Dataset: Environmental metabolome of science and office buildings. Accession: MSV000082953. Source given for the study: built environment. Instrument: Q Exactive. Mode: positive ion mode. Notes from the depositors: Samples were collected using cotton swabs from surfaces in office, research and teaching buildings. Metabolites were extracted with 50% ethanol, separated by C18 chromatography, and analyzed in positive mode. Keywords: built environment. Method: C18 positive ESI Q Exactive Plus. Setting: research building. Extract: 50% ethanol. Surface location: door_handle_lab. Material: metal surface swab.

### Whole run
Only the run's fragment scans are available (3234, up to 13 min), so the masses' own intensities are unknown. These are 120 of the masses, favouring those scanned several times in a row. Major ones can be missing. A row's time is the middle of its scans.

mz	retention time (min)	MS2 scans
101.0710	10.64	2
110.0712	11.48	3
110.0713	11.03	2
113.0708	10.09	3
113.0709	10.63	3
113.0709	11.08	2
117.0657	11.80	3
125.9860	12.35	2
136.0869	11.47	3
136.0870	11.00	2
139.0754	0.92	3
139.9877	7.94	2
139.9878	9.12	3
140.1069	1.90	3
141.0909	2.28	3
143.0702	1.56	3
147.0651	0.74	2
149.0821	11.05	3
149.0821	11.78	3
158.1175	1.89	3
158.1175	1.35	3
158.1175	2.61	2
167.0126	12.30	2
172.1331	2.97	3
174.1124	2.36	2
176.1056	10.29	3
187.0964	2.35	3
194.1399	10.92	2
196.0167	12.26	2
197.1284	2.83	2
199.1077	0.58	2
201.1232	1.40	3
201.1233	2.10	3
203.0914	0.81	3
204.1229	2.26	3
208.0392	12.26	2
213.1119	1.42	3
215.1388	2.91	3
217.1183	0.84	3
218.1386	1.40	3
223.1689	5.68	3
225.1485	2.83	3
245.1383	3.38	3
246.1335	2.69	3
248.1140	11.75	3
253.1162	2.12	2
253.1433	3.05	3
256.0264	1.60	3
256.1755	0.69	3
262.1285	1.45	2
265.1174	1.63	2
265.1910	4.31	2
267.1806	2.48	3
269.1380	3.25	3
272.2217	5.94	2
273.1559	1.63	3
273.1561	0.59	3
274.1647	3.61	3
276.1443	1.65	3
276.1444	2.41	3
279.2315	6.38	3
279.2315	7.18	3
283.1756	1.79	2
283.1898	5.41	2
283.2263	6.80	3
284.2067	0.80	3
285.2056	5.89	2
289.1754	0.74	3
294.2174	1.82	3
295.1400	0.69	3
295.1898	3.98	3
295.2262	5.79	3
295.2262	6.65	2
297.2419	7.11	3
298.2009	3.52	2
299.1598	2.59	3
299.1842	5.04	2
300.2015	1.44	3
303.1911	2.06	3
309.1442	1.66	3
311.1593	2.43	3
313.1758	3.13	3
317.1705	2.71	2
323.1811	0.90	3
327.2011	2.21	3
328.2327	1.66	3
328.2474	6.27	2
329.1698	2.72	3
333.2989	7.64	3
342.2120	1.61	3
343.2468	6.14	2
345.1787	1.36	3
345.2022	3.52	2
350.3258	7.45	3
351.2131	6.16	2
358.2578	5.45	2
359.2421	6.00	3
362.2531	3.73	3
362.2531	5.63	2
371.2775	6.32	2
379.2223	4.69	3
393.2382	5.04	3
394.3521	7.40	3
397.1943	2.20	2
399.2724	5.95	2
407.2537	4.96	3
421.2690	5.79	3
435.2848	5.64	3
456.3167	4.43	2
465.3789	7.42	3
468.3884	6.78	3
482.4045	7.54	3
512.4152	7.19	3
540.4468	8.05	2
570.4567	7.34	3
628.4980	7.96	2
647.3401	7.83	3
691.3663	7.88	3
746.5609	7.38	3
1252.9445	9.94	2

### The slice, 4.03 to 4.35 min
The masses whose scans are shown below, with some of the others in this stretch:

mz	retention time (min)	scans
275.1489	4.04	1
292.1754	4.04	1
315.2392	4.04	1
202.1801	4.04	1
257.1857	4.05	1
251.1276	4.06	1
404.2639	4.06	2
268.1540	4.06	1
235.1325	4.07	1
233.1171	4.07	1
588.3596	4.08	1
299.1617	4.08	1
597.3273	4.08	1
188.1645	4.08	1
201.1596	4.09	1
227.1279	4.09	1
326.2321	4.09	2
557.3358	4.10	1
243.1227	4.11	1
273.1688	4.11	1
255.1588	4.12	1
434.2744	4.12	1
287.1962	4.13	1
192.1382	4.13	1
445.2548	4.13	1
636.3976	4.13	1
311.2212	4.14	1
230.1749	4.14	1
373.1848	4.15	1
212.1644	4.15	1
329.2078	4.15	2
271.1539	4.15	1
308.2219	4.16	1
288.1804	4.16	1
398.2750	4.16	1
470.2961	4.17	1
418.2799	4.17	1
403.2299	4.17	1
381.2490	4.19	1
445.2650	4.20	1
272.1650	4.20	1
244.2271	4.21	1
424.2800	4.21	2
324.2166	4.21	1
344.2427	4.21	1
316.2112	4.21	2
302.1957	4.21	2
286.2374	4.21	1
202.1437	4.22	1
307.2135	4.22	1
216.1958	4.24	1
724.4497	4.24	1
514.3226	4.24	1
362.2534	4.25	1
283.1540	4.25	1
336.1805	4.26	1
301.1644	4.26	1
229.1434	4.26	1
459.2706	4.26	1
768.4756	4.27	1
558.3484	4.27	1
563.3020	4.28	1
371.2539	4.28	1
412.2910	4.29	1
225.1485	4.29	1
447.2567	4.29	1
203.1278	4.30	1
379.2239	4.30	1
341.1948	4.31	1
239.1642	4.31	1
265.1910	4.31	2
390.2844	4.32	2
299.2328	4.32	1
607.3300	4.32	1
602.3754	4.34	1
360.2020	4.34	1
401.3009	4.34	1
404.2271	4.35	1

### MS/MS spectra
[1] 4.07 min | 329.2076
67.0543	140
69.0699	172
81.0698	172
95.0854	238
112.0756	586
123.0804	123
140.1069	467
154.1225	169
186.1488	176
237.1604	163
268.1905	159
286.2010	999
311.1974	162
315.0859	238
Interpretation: Mass differences fit H2O to 311.1974, HNCO to 286.2010. Ranked ion formulas (unconfirmed): C16H29N2O5+, score 0.68. The first would be C16H28N2O5 as [M+H]+. If C16H29N2O5+: peaks explained: 311.1974 C16H27N2O4+, 286.2010 C15H28NO4+, 268.1905 C15H26NO3+, 237.1604 C13H21N2O2+, 186.1488 C10H20NO2+, 154.1225 C9H16NO+, 140.1069 C8H14NO+, 123.0804 C8H11O+, 112.0756 C6H10NO+, 95.0854 C7H11+, 81.0698 C6H9+, 69.0699 C5H9+, 67.0543 C5H7+. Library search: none.

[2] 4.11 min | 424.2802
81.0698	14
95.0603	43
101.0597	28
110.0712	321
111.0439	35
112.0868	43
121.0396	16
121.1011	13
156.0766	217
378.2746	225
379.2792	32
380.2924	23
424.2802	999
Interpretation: Level 3: related to the [M+H]+ ion of C14:0 N-Acyl Histidine, CCCCCCCCCCCCCC(=O)NC(Cc1c[nH]cn1)C(=O)O, with +C2H2O2 (+58.0055 Da). That gives C22H37N3O5 ([M+H]+). The formula is firmer than the structure.
Annotated peaks: 95.0603 C5H7N2+; 110.0712 C5H8N3+; 156.0766 C6H10N3O2+; 378.2746 C21H36N3O3+ (loss of CH2O2); 424.2802 C22H38N3O5+ (precursor)

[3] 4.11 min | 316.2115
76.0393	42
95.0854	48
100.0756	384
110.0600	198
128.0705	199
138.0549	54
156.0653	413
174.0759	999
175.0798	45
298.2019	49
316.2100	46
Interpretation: Likely formula C16H29NO5 ([M+H]+, ion C16H30NO5+).
Annotated peaks: 76.0393 C2H6NO2+; 95.0854 C7H11+; 100.0756 C5H10NO+; 110.0600 C6H8NO+; 128.0705 C6H10NO2+; 138.0549 C7H8NO2+; 156.0653 C7H10NO3+; 174.0759 C7H12NO4+; 298.2019 C16H28NO4+ (loss of H2O); 316.2100 C16H30NO5+ (precursor)

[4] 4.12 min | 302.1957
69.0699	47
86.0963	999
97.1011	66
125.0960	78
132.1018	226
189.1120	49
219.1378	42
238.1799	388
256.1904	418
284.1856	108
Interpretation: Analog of 3-hydroxypentanoyl leucine (CCC(O)CC(=O)NC(CC(C)C)C(=O)O); mass difference +70.0419, +C4H6O. So [M+H]+ of C15H27NO5. Treat the relationship as a lead only.
Annotated peaks: 86.0963 C5H12N+; 125.0960 C8H13O+; 132.1018 C6H14NO2+; 238.1799 C14H24NO2+ (loss of CH2O2 + H2O); 256.1904 C14H26NO3+ (loss of CH2O2); 284.1856 C15H26NO4+ (loss of H2O)

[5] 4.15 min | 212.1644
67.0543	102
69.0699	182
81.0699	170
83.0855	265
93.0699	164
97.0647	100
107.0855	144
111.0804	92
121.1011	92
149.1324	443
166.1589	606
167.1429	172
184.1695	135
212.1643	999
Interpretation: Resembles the [M+H-H2O]+ spectrum of Dodecanedioic acid (O=C(O)CCCCCCCCCCC(=O)O, m/z 213.1485); the precursor differs by +HN -O. That gives C12H22NO2+. The link is tentative.
Annotated peaks: 67.0543 C5H7+; 69.0699 C5H9+; 81.0699 C6H9+; 83.0855 C6H11+; 93.0699 C7H9+; 97.0647 C6H9O+; 107.0855 C8H11+; 111.0804 C7H11O+; 121.1011 C9H13+ (loss of C3H9NO2); 149.1324 C11H17+ (loss of CH5NO2); 166.1589 C11H20N+ (loss of CH2O2); 167.1429 C11H19O+ (loss of CH3NO); 212.1643 C12H22NO2+ (precursor)

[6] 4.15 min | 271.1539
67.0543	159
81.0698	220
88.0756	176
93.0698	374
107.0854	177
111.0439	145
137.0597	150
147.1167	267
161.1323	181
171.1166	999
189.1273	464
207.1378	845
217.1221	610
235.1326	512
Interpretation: The ion is C14H23O5+.
Annotated peaks: 67.0543 C5H7+; 81.0698 C6H9+; 93.0698 C7H9+; 107.0854 C8H11+; 111.0439 C6H7O2+; 137.0597 C8H9O2+; 147.1167 C11H15+; 161.1323 C12H17+; 171.1166 C13H15+; 189.1273 C13H17O+; 207.1378 C13H19O2+ (loss of CH2O2 + H2O); 217.1221 C14H17O2+ (loss of 3 H2O); 235.1326 C14H19O3+ (loss of 2 H2O)

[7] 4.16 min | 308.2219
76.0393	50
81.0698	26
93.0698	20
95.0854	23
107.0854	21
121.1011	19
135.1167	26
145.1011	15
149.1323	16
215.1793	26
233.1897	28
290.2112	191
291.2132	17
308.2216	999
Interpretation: The ion is C18H30NO3+.
Annotated peaks: 76.0393 C2H6NO2+; 81.0698 C6H9+; 93.0698 C7H9+; 95.0854 C7H11+; 107.0854 C8H11+; 121.1011 C9H13+; 135.1167 C10H15+; 145.1011 C11H13+; 149.1323 C11H17+; 215.1793 C16H23+ (loss of C2H7NO3); 233.1897 C16H25O+ (loss of C2H5NO2); 290.2112 C18H28NO2+ (loss of H2O); 308.2216 C18H30NO3+ (precursor)

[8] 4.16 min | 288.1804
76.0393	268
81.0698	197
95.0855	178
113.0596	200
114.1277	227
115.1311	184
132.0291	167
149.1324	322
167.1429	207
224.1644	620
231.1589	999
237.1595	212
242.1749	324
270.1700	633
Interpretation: Likely formula C14H25NO5 ([M+H]+, ion C14H26NO5+). Likely class: Carboxylic acids and derivatives.
Annotated peaks: 76.0393 C2H6NO2+; 81.0698 C6H9+; 95.0855 C7H11+; 113.0596 C6H9O2+; 114.1277 C7H16N+; 132.0291 C4H6NO4+; 149.1324 C11H17+; 167.1429 C11H19O+; 224.1644 C13H22NO2+ (loss of CH2O2 + H2O); 231.1589 C12H23O4+ (loss of C2H3NO); 242.1749 C13H24NO3+ (loss of CH2O2); 270.1700 C14H24NO4+ (loss of H2O)
Candidates for C14H25NO5 [M+H]+, with the chance of each: 18% O=C(O)CCCCCCCCCCC(=O)NCC(=O)O (in silico); 82% none of these

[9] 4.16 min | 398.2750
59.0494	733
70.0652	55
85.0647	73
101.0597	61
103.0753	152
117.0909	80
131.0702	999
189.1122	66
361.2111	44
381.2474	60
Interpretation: Likely formula C18H36O8 ([M+NH4]+, ion C18H40NO8+).
Annotated peaks: 59.0494 C3H7O+; 85.0647 C5H9O+; 101.0597 C5H9O2+; 103.0753 C5H11O2+; 117.0909 C6H13O2+; 131.0702 C6H11O3+; 189.1122 C9H17O4+; 381.2474 C18H37O8+ (loss of NH3)
Candidates for C18H36O8 [M+NH4]+, with the chance of each: 20% CC(O)COC(C)COC(C)COC(C)COC(C)COC(C)C(=O)O (in silico); 3% CC(O)COC(C)COC(C)COC(C)C(=O)OC(C)COC(C)CO; 77% none of these

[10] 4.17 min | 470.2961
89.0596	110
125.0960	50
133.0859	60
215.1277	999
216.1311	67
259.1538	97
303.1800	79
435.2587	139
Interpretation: Likely formula C21H40O10 ([M+NH4]+, ion C21H44NO10+).
Annotated peaks: 89.0596 C4H9O2+; 125.0960 C8H13O+; 133.0859 C6H13O3+; 215.1277 C11H19O4+; 435.2587 C21H39O9+ (loss of H2O + NH3)
Candidates for C21H40O10 [M+NH4]+, with the chance of each: 19% O=C(O)CCCCCCCC(=O)OCCOCCOCCOCCOCCOCCO (in silico); 81% none of these

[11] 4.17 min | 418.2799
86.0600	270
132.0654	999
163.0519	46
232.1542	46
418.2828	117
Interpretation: Tentative composition C21H40NO7+. This spectrum alone may not be enough to confirm it.
Annotated peaks: 232.1542 C11H22NO4+; 418.2828 C21H40NO7+ (precursor)

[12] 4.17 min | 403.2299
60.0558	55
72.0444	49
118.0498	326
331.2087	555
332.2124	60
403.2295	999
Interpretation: Elutes with scan 9, and the two masses fit one molecule, C18H36O8, as [M+NH4]+ there and [M+Na]+ here. The ion is then C18H36NaO8+.
Annotated peaks: 331.2087 C15H32NaO6+ (loss of C3H4O2); 403.2295 C18H36NaO8+ (precursor)

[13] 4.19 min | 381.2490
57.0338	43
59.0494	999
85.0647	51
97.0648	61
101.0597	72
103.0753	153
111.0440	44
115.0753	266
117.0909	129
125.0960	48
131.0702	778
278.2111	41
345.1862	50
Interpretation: Comes out with scan 9, and together they fit one molecule, C18H36O8, as [M+NH4]+ there and [M+H]+ here. The ion is then C18H37O8+.
Annotated peaks: 57.0338 C3H5O+; 59.0494 C3H7O+; 85.0647 C5H9O+; 97.0648 C6H9O+; 101.0597 C5H9O2+; 103.0753 C5H11O2+; 111.0440 C6H7O2+; 115.0753 C6H11O2+; 117.0909 C6H13O2+; 125.0960 C8H13O+; 131.0702 C6H11O3+
Candidates for C18H36O8 [M+H]+, with the chance of each: 18% CC(O)COC(C)COC(C)COC(C)COC(C)COC(C)C(=O)O (in silico); 5% CC(O)COC(C)COC(C)COC(C)C(=O)OC(C)COC(C)CO; 3% CC(O)COC(C)COC(C)COC(C)COC(C)COCCC(=O)O; 74% none of these

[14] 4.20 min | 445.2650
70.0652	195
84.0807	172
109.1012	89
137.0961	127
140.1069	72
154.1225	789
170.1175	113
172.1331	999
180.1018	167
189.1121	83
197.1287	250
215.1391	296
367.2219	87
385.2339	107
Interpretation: By mass alone: 172.1331 C9H18NO2+, 170.1175 C9H16NO2+, 154.1225 C9H16NO+, 140.1069 C8H14NO+, 137.0961 C9H13O+, 109.1012 C8H13+, 84.0807 C5H10N+, 70.0652 C4H8N+. Ranked ion formulas (unconfirmed): C20H37N4O7+, score 0.40. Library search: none.

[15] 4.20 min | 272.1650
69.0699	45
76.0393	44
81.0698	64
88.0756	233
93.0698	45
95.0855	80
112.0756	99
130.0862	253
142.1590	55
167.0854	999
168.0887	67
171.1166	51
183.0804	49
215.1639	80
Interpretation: Tentative composition C17H22NO2+.
Annotated peaks: 69.0699 C5H9+; 76.0393 C2H6NO2+; 81.0698 C6H9+; 88.0756 C4H10NO+; 93.0698 C7H9+; 95.0855 C7H11+; 112.0756 C6H10NO+; 130.0862 C6H12NO2+; 167.0854 C13H11+; 171.1166 C13H15+; 183.0804 C13H11O+ (loss of C4H11NO)
Candidates for C17H21NO2 [M+H]+, with the chance of each: 42% Diphenhydramine-N-oxide, C[N+](C)([O-])CCOC(c1ccccc1)c1ccccc1; 58% none of these

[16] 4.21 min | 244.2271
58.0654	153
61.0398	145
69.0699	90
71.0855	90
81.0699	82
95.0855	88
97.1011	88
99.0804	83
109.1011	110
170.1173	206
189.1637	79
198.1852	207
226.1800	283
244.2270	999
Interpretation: Tentative composition C14H30NO2+.
Annotated peaks: 58.0654 C3H8N+; 69.0699 C5H9+; 71.0855 C5H11+; 81.0699 C6H9+; 95.0855 C7H11+; 97.1011 C7H13+; 99.0804 C6H11O+; 109.1011 C8H13+; 198.1852 C12H24NO+ (loss of C2H6O); 244.2270 C14H30NO2+ (precursor)

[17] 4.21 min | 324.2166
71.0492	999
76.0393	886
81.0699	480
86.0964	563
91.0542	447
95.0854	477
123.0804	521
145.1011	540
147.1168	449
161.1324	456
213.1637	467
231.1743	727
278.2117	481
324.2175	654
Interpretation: Likely formula C18H29NO4 ([M+H]+, ion C18H30NO4+).
Annotated peaks: 71.0492 C4H7O+; 76.0393 C2H6NO2+; 81.0699 C6H9+; 86.0964 C5H12N+; 91.0542 C7H7+; 95.0854 C7H11+; 123.0804 C8H11O+; 145.1011 C11H13+; 147.1168 C11H15+; 161.1324 C12H17+; 213.1637 C16H21+; 231.1743 C16H23O+ (loss of C2H7NO3); 278.2117 C17H28NO2+ (loss of CH2O2); 324.2175 C18H30NO4+ (precursor)

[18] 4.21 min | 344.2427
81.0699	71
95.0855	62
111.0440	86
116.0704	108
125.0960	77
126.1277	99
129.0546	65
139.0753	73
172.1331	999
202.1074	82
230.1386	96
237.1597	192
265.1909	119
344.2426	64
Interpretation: Tentative composition C18H34NO5+.
Annotated peaks: 81.0699 C6H9+; 95.0855 C7H11+; 111.0440 C6H7O2+; 116.0704 C5H10NO2+; 125.0960 C8H13O+; 126.1277 C8H16N+; 129.0546 C6H9O3+; 139.0753 C8H11O2+; 172.1331 C9H18NO2+; 202.1074 C9H16NO4+; 230.1386 C11H20NO4+; 344.2426 C18H34NO5+ (precursor)
Candidates, with the chance of each: 14% COC(=O)CCNC(CC(C)C)C(=O)OCC1CCC(CO)CC1 as [M+H]+; 5% Gloeosporone, CCCCCC1CCCCCC2CC(=O)C(O)(CCC(=O)O1)O2 as [M+NH4]+; 81% none of these

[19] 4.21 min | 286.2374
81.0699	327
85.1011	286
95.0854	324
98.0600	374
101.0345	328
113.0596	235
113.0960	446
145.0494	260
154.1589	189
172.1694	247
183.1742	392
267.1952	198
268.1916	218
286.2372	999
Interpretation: Tentative composition C16H32NO3+.
Annotated peaks: 81.0699 C6H9+; 85.1011 C6H13+; 95.0854 C7H11+; 98.0600 C5H8NO+; 113.0596 C6H9O2+; 113.0960 C7H13O+; 154.1589 C10H20N+; 172.1694 C10H22NO+; 183.1742 C12H23O+; 286.2372 C16H32NO3+ (precursor)

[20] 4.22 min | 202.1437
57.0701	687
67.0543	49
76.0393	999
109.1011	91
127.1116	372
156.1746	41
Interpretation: Putatively Capryloylglycine (C10H19NO3, [M+H]+): CCCCCCCC(O)=NCC(=O)O.
Annotated peaks: 57.0701 C4H9+; 67.0543 C5H7+; 76.0393 C2H6NO2+; 109.1011 C8H13+ (loss of C2H7NO3); 127.1116 C8H15O+ (loss of C2H5NO2)

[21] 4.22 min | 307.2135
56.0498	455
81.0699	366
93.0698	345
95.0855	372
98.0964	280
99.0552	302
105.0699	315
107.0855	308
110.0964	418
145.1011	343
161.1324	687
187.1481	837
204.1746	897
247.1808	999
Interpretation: By mass alone: 161.1324 C12H17+, 145.1011 C11H13+, 110.0964 C7H12N+, 107.0855 C8H11+, 105.0699 C8H9+, 99.0552 C4H7N2O+, 98.0964 C6H12N+, 95.0855 C7H11+, 93.0698 C7H9+, 81.0699 C6H9+, 56.0498 C3H6N+. Formula: undetermined. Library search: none.

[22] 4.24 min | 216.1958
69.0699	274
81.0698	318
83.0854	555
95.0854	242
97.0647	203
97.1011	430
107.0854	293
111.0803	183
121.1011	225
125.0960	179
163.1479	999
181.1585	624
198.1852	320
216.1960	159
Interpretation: The ion is C12H26NO2+.
Annotated peaks: 69.0699 C5H9+; 81.0698 C6H9+; 83.0854 C6H11+; 95.0854 C7H11+; 97.0647 C6H9O+; 97.1011 C7H13+; 107.0854 C8H11+; 111.0803 C7H11O+; 121.1011 C9H13+; 163.1479 C12H19+ (loss of 2 H2O + NH3); 181.1585 C12H21O+ (loss of H2O + NH3); 198.1852 C12H24NO+ (loss of H2O); 216.1960 C12H26NO2+ (precursor)

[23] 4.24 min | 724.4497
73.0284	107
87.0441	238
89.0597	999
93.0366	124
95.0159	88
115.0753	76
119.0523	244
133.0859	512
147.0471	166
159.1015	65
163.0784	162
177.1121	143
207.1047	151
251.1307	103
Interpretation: By mass alone: 159.1015 C8H15O3+, 133.0859 C6H13O3+, 115.0753 C6H11O2+, 89.0597 C4H9O2+, 87.0441 C4H7O2+, 73.0284 C3H5O2+. Formula: undetermined. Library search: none.

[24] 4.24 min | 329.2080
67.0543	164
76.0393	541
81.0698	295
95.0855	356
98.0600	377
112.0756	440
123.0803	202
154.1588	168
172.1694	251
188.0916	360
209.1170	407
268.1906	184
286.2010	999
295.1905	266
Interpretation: By mass alone: 172.1694 C10H22NO+, 154.1588 C10H20N+, 123.0803 C8H11O+, 112.0756 C6H10NO+, 98.0600 C5H8NO+, 95.0855 C7H11+, 81.0698 C6H9+, 76.0393 C2H6NO2+, 67.0543 C5H7+. Formula: undetermined. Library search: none.

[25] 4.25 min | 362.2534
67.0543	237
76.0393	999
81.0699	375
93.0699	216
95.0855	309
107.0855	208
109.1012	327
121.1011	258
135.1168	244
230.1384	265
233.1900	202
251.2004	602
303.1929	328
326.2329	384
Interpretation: Likely formula C18H35NO6 ([M+H]+, ion C18H36NO6+).
Annotated peaks: 67.0543 C5H7+; 76.0393 C2H6NO2+; 81.0699 C6H9+; 93.0699 C7H9+; 95.0855 C7H11+; 107.0855 C8H11+; 109.1012 C8H13+; 121.1011 C9H13+; 135.1168 C10H15+; 230.1384 C11H20NO4+; 233.1900 C16H25O+; 251.2004 C16H27O2+; 326.2329 C18H32NO4+ (loss of 2 H2O)
Candidates for C18H35NO6 [M+H]+, with the chance of each: 16% O=C(O)CNC(=O)CCCCCCCC(O)C(O)CCCCCCO (in silico); 84% none of these

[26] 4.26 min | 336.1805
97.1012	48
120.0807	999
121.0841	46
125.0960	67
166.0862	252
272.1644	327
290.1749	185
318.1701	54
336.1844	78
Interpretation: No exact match. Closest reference: 3-hydroxynonanoyl phenylalanine, CCCCCCC(O)CC(=O)NC(Cc1ccccc1)C(=O)O ([M+H]+ 322.2013), shifted by +13.9793 (+O -H2). So [M+H]+ of C18H25NO5. Reads as CH2 oxidized to a carbonyl. The scaffold is a hypothesis.
Annotated peaks: 97.1012 C7H13+; 120.0807 C8H10N+; 125.0960 C8H13O+; 166.0862 C9H12NO2+; 272.1644 C17H22NO2+ (loss of CH2O2 + H2O); 290.1749 C17H24NO3+ (loss of CH2O2); 318.1701 C18H24NO4+ (loss of H2O)

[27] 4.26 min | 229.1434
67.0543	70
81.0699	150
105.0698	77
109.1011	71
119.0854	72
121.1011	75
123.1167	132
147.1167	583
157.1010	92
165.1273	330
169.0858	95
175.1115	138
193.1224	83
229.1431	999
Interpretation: C12H20O4, [M+H]+: FA 12:2;O2 or an isomer (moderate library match).
Annotated peaks: 67.0543 C5H7+; 81.0699 C6H9+; 105.0698 C8H9+; 109.1011 C8H13+; 119.0854 C9H11+; 121.1011 C9H13+; 123.1167 C9H15+; 147.1167 C11H15+; 157.1010 C12H13+; 165.1273 C11H17O+ (loss of CH2O2 + H2O); 175.1115 C12H15O+ (loss of 3 H2O); 193.1224 C12H17O2+ (loss of 2 H2O); 229.1431 C12H21O4+ (precursor)

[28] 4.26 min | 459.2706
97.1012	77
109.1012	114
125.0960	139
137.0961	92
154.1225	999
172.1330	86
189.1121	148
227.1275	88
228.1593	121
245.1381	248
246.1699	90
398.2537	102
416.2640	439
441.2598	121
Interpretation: Likely formula C22H38N2O8 ([M+H]+, ion C22H39N2O8+).
Annotated peaks: 97.1012 C7H13+; 109.1012 C8H13+; 125.0960 C8H13O+; 137.0961 C9H13O+; 154.1225 C9H16NO+; 172.1330 C9H18NO2+; 189.1121 C9H17O4+; 227.1275 C12H19O4+; 228.1593 C12H22NO3+; 245.1381 C12H21O5+; 246.1699 C12H24NO4+; 398.2537 C21H36NO6+ (loss of CH3NO2); 416.2640 C21H38NO7+ (loss of HNCO); 441.2598 C22H37N2O7+ (loss of H2O)

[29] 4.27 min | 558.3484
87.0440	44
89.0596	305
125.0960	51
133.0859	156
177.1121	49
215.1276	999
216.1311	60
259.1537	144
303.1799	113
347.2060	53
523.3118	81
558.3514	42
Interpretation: Likely formula C25H48O12 ([M+NH4]+, ion C25H52NO12+).
Annotated peaks: 87.0440 C4H7O2+; 89.0596 C4H9O2+; 125.0960 C8H13O+; 133.0859 C6H13O3+; 177.1121 C8H17O4+; 215.1276 C11H19O4+; 259.1537 C13H23O5+; 303.1799 C15H27O6+; 523.3118 C25H47O11+ (loss of H2O + NH3); 558.3514 C25H52NO12+ (precursor)
Candidates for C25H48O12 [M+NH4]+, with the chance of each: 13% O=C(O)CCCCCCCC(=O)OCCOCCOCCOCCOCCOCCOCCOCCO (in silico); 9% O=C(CCCCCCCC(=O)OCCOCCOCCOCCO)OCCOCCOCCOCCO (in silico); 78% none of these

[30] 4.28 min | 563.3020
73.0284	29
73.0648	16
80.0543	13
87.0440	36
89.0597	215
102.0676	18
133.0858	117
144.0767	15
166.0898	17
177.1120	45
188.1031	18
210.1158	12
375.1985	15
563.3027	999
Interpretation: Appears at about the same time as scan 29, and together they fit one molecule, C25H48O12, as [M+NH4]+ there and [M+Na]+ here. The ion is then C25H48NaO12+.
Annotated peaks: 73.0284 C3H5O2+; 73.0648 C4H9O+; 87.0440 C4H7O2+; 89.0597 C4H9O2+; 133.0858 C6H13O3+; 177.1120 C8H17O4+; 375.1985 C16H32NaO8+; 563.3027 C25H48NaO12+ (precursor)

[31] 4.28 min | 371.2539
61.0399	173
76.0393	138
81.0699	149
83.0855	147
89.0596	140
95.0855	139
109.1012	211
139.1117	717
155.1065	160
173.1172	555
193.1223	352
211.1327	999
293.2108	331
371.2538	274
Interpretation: Tentative composition C19H35N2O5+. This ion alone may not settle the call.
Annotated peaks: 76.0393 C2H6NO2+; 81.0699 C6H9+; 83.0855 C6H11+; 95.0855 C7H11+; 109.1012 C8H13+; 139.1117 C9H15O+; 155.1065 C9H15O2+; 173.1172 C9H17O3+; 193.1223 C12H17O2+; 211.1327 C12H19O3+; 293.2108 C18H29O3+ (loss of CH6N2O2); 371.2538 C19H35N2O5+ (precursor)

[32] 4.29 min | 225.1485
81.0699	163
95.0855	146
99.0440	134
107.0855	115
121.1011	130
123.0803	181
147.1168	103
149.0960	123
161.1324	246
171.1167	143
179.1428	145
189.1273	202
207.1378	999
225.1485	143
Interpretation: Likely formula C13H20O3 ([M+H]+, ion C13H21O3+).
Annotated peaks: 81.0699 C6H9+; 95.0855 C7H11+; 99.0440 C5H7O2+; 107.0855 C8H11+; 121.1011 C9H13+; 123.0803 C8H11O+; 147.1168 C11H15+ (loss of C2H6O3); 149.0960 C10H13O+ (loss of C3H8O2); 161.1324 C12H17+ (loss of CH2O2 + H2O); 171.1167 C13H15+ (loss of 3 H2O); 179.1428 C12H19O+ (loss of CH2O2); 189.1273 C13H17O+ (loss of 2 H2O); 207.1378 C13H19O2+ (loss of H2O); 225.1485 C13H21O3+ (precursor)

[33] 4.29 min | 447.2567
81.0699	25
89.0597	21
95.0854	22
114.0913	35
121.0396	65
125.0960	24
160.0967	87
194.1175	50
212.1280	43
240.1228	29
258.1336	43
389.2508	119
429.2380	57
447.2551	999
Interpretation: By mass alone: 160.0967 C7H14NO3+, 125.0960 C8H13O+, 114.0913 C6H12NO+, 95.0854 C7H11+, 89.0597 C4H9O2+, 81.0699 C6H9+. Formula: undetermined. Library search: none.

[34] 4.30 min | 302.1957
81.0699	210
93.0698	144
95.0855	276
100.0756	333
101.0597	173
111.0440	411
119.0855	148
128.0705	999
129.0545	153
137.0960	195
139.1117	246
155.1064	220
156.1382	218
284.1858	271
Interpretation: The ion is C15H28NO5+.
Annotated peaks: 81.0699 C6H9+; 93.0698 C7H9+; 95.0855 C7H11+; 100.0756 C5H10NO+; 101.0597 C5H9O2+; 111.0440 C6H7O2+; 119.0855 C9H11+; 128.0705 C6H10NO2+; 129.0545 C6H9O3+; 137.0960 C9H13O+; 139.1117 C9H15O+; 155.1064 C9H15O2+; 156.1382 C9H18NO+; 284.1858 C15H26NO4+ (loss of H2O)

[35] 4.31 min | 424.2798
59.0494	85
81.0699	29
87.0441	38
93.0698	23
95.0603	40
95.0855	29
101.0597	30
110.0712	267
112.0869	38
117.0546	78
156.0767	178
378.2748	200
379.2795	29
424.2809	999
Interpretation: Formula C22H37N3O5 ([M+H]+), rings plus double bonds: 6. No structure assigned.
Annotated peaks: 59.0494 C3H7O+; 81.0699 C6H9+; 87.0441 C4H7O2+; 93.0698 C7H9+; 95.0603 C5H7N2+; 95.0855 C7H11+; 101.0597 C5H9O2+; 110.0712 C5H8N3+; 112.0869 C5H10N3+; 117.0546 C5H9O3+; 156.0767 C6H10N3O2+; 378.2748 C21H36N3O3+ (loss of CH2O2); 424.2809 C22H38N3O5+ (precursor)

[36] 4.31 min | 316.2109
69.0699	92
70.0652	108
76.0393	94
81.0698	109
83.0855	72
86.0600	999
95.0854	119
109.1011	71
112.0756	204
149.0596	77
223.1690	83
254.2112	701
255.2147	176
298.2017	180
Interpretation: Likely formula C16H29NO5 ([M+H]+, ion C16H30NO5+).
Annotated peaks: 69.0699 C5H9+; 70.0652 C4H8N+; 76.0393 C2H6NO2+; 81.0698 C6H9+; 83.0855 C6H11+; 86.0600 C4H8NO+; 95.0854 C7H11+; 109.1011 C8H13+; 112.0756 C6H10NO+; 149.0596 C9H9O2+; 223.1690 C14H23O2+ (loss of C2H7NO3); 254.2112 C15H28NO2+ (loss of CH2O3); 298.2017 C16H28NO4+ (loss of H2O)
Candidates for C16H29NO5 [M+H]+, with the chance of each: 13% O=C(O)CCCCCCCCCCC(=O)NCCCC(=O)O (in silico); 7% 14-(carboxymethylamino)-14-oxotetradecanoic acid, O=C(O)CCCCCCCCCCCCC(=O)NCC(=O)O (in silico); 80% none of these

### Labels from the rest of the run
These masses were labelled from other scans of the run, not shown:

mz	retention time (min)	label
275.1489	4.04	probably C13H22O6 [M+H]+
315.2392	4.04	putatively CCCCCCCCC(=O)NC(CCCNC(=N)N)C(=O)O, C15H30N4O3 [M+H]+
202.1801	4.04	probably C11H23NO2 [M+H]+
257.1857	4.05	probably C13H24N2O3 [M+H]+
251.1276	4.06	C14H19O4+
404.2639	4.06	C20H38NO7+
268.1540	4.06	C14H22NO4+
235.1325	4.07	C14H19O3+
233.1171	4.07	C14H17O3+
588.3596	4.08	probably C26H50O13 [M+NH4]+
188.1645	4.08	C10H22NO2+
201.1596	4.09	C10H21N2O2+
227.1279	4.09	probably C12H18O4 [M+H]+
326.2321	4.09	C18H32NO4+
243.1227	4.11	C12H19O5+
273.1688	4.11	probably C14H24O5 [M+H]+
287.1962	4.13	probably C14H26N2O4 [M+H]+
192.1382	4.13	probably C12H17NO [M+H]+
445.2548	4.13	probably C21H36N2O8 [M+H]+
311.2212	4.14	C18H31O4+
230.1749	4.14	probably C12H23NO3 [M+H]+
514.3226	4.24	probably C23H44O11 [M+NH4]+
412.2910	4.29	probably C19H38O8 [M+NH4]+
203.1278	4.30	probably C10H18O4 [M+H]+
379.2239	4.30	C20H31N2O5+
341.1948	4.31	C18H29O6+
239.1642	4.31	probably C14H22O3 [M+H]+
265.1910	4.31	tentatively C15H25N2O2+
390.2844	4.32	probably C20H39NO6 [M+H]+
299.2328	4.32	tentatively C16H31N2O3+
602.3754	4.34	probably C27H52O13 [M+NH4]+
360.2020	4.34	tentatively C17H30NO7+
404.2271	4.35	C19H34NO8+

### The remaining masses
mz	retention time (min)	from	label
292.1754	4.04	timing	probably [M+NH4]+ of the molecule that gives 275.1489 (C13H22O6)
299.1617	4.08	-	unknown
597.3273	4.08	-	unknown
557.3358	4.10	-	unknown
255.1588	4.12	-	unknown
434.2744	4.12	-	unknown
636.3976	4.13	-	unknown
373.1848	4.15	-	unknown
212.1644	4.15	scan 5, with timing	probably [M+H-H2O]+ of the molecule that gives 230.1749 (C12H23NO3)
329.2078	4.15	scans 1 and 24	unknown
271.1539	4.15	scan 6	C14H23O5+
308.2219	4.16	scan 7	C18H30NO3+
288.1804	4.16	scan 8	probably C14H25NO5 [M+H]+
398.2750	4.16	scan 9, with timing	probably [M+NH4]+ of the molecule that gives 381.2490 (C18H36O8)
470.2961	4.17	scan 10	probably C21H40O10 [M+NH4]+
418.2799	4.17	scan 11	tentatively C21H40NO7+
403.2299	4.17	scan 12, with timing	probably [M+Na]+ of the molecule that gives 381.2490 (C18H36O8)
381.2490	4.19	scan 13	probably C18H36O8 [M+H]+
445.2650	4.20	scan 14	unknown
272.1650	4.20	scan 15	tentatively C17H22NO2+
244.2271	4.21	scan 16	tentatively C14H30NO2+
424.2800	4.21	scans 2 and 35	probably C22H37N3O5 [M+H]+
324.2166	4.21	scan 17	probably C18H29NO4 [M+H]+
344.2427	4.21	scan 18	tentatively C18H34NO5+
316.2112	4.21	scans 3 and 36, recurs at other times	probably C16H29NO5 [M+H]+ (perhaps background, or a peak's tail)
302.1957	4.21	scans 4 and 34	probably C15H27NO5 [M+H]+
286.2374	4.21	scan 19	tentatively C16H32NO3+
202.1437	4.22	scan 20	putatively Capryloylglycine, C10H19NO3 [M+H]+
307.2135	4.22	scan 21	unknown
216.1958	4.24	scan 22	C12H26NO2+
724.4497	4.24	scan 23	unknown
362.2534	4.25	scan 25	probably C18H35NO6 [M+H]+
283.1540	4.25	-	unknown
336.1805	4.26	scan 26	probably C18H25NO5 [M+H]+
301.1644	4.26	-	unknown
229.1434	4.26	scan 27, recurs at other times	tentatively FA 12:2;O2 or an isomer, C12H20O4 [M+H]+ (perhaps background, or a peak's tail)
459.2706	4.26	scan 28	probably C22H38N2O8 [M+H]+
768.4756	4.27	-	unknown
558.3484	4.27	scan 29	probably C25H48O12 [M+NH4]+
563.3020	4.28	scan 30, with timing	probably [M+Na]+ of the molecule that gives 558.3484 (C25H48O12)
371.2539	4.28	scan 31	tentatively C19H35N2O5+
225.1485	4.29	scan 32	probably C13H20O3 [M+H]+
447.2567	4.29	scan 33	unknown
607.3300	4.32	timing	probably [M+Na]+ of the molecule that gives 602.3754 (C27H52O13)
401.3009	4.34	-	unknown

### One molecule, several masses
- At 4.04 min, 2 masses probably come from one molecule, C13H22O6: 275.1489 [M+H]+ and 292.1754 [M+NH4]+.
- At 4.14 min, 2 masses probably come from one molecule, C12H23NO3: 230.1749 [M+H]+ and 212.1644 [M+H-H2O]+.
- At 4.19 min, 3 masses probably come from one molecule, C18H36O8: 381.2490 [M+H]+, 403.2299 [M+Na]+ and 398.2750 [M+NH4]+.
- At 4.27 min, 2 masses probably come from one molecule, C25H48O12: 558.3484 [M+NH4]+ and 563.3020 [M+Na]+.
- At 4.34 min, 2 masses probably come from one molecule, C27H52O13: 602.3754 [M+NH4]+ and 607.3300 [M+Na]+.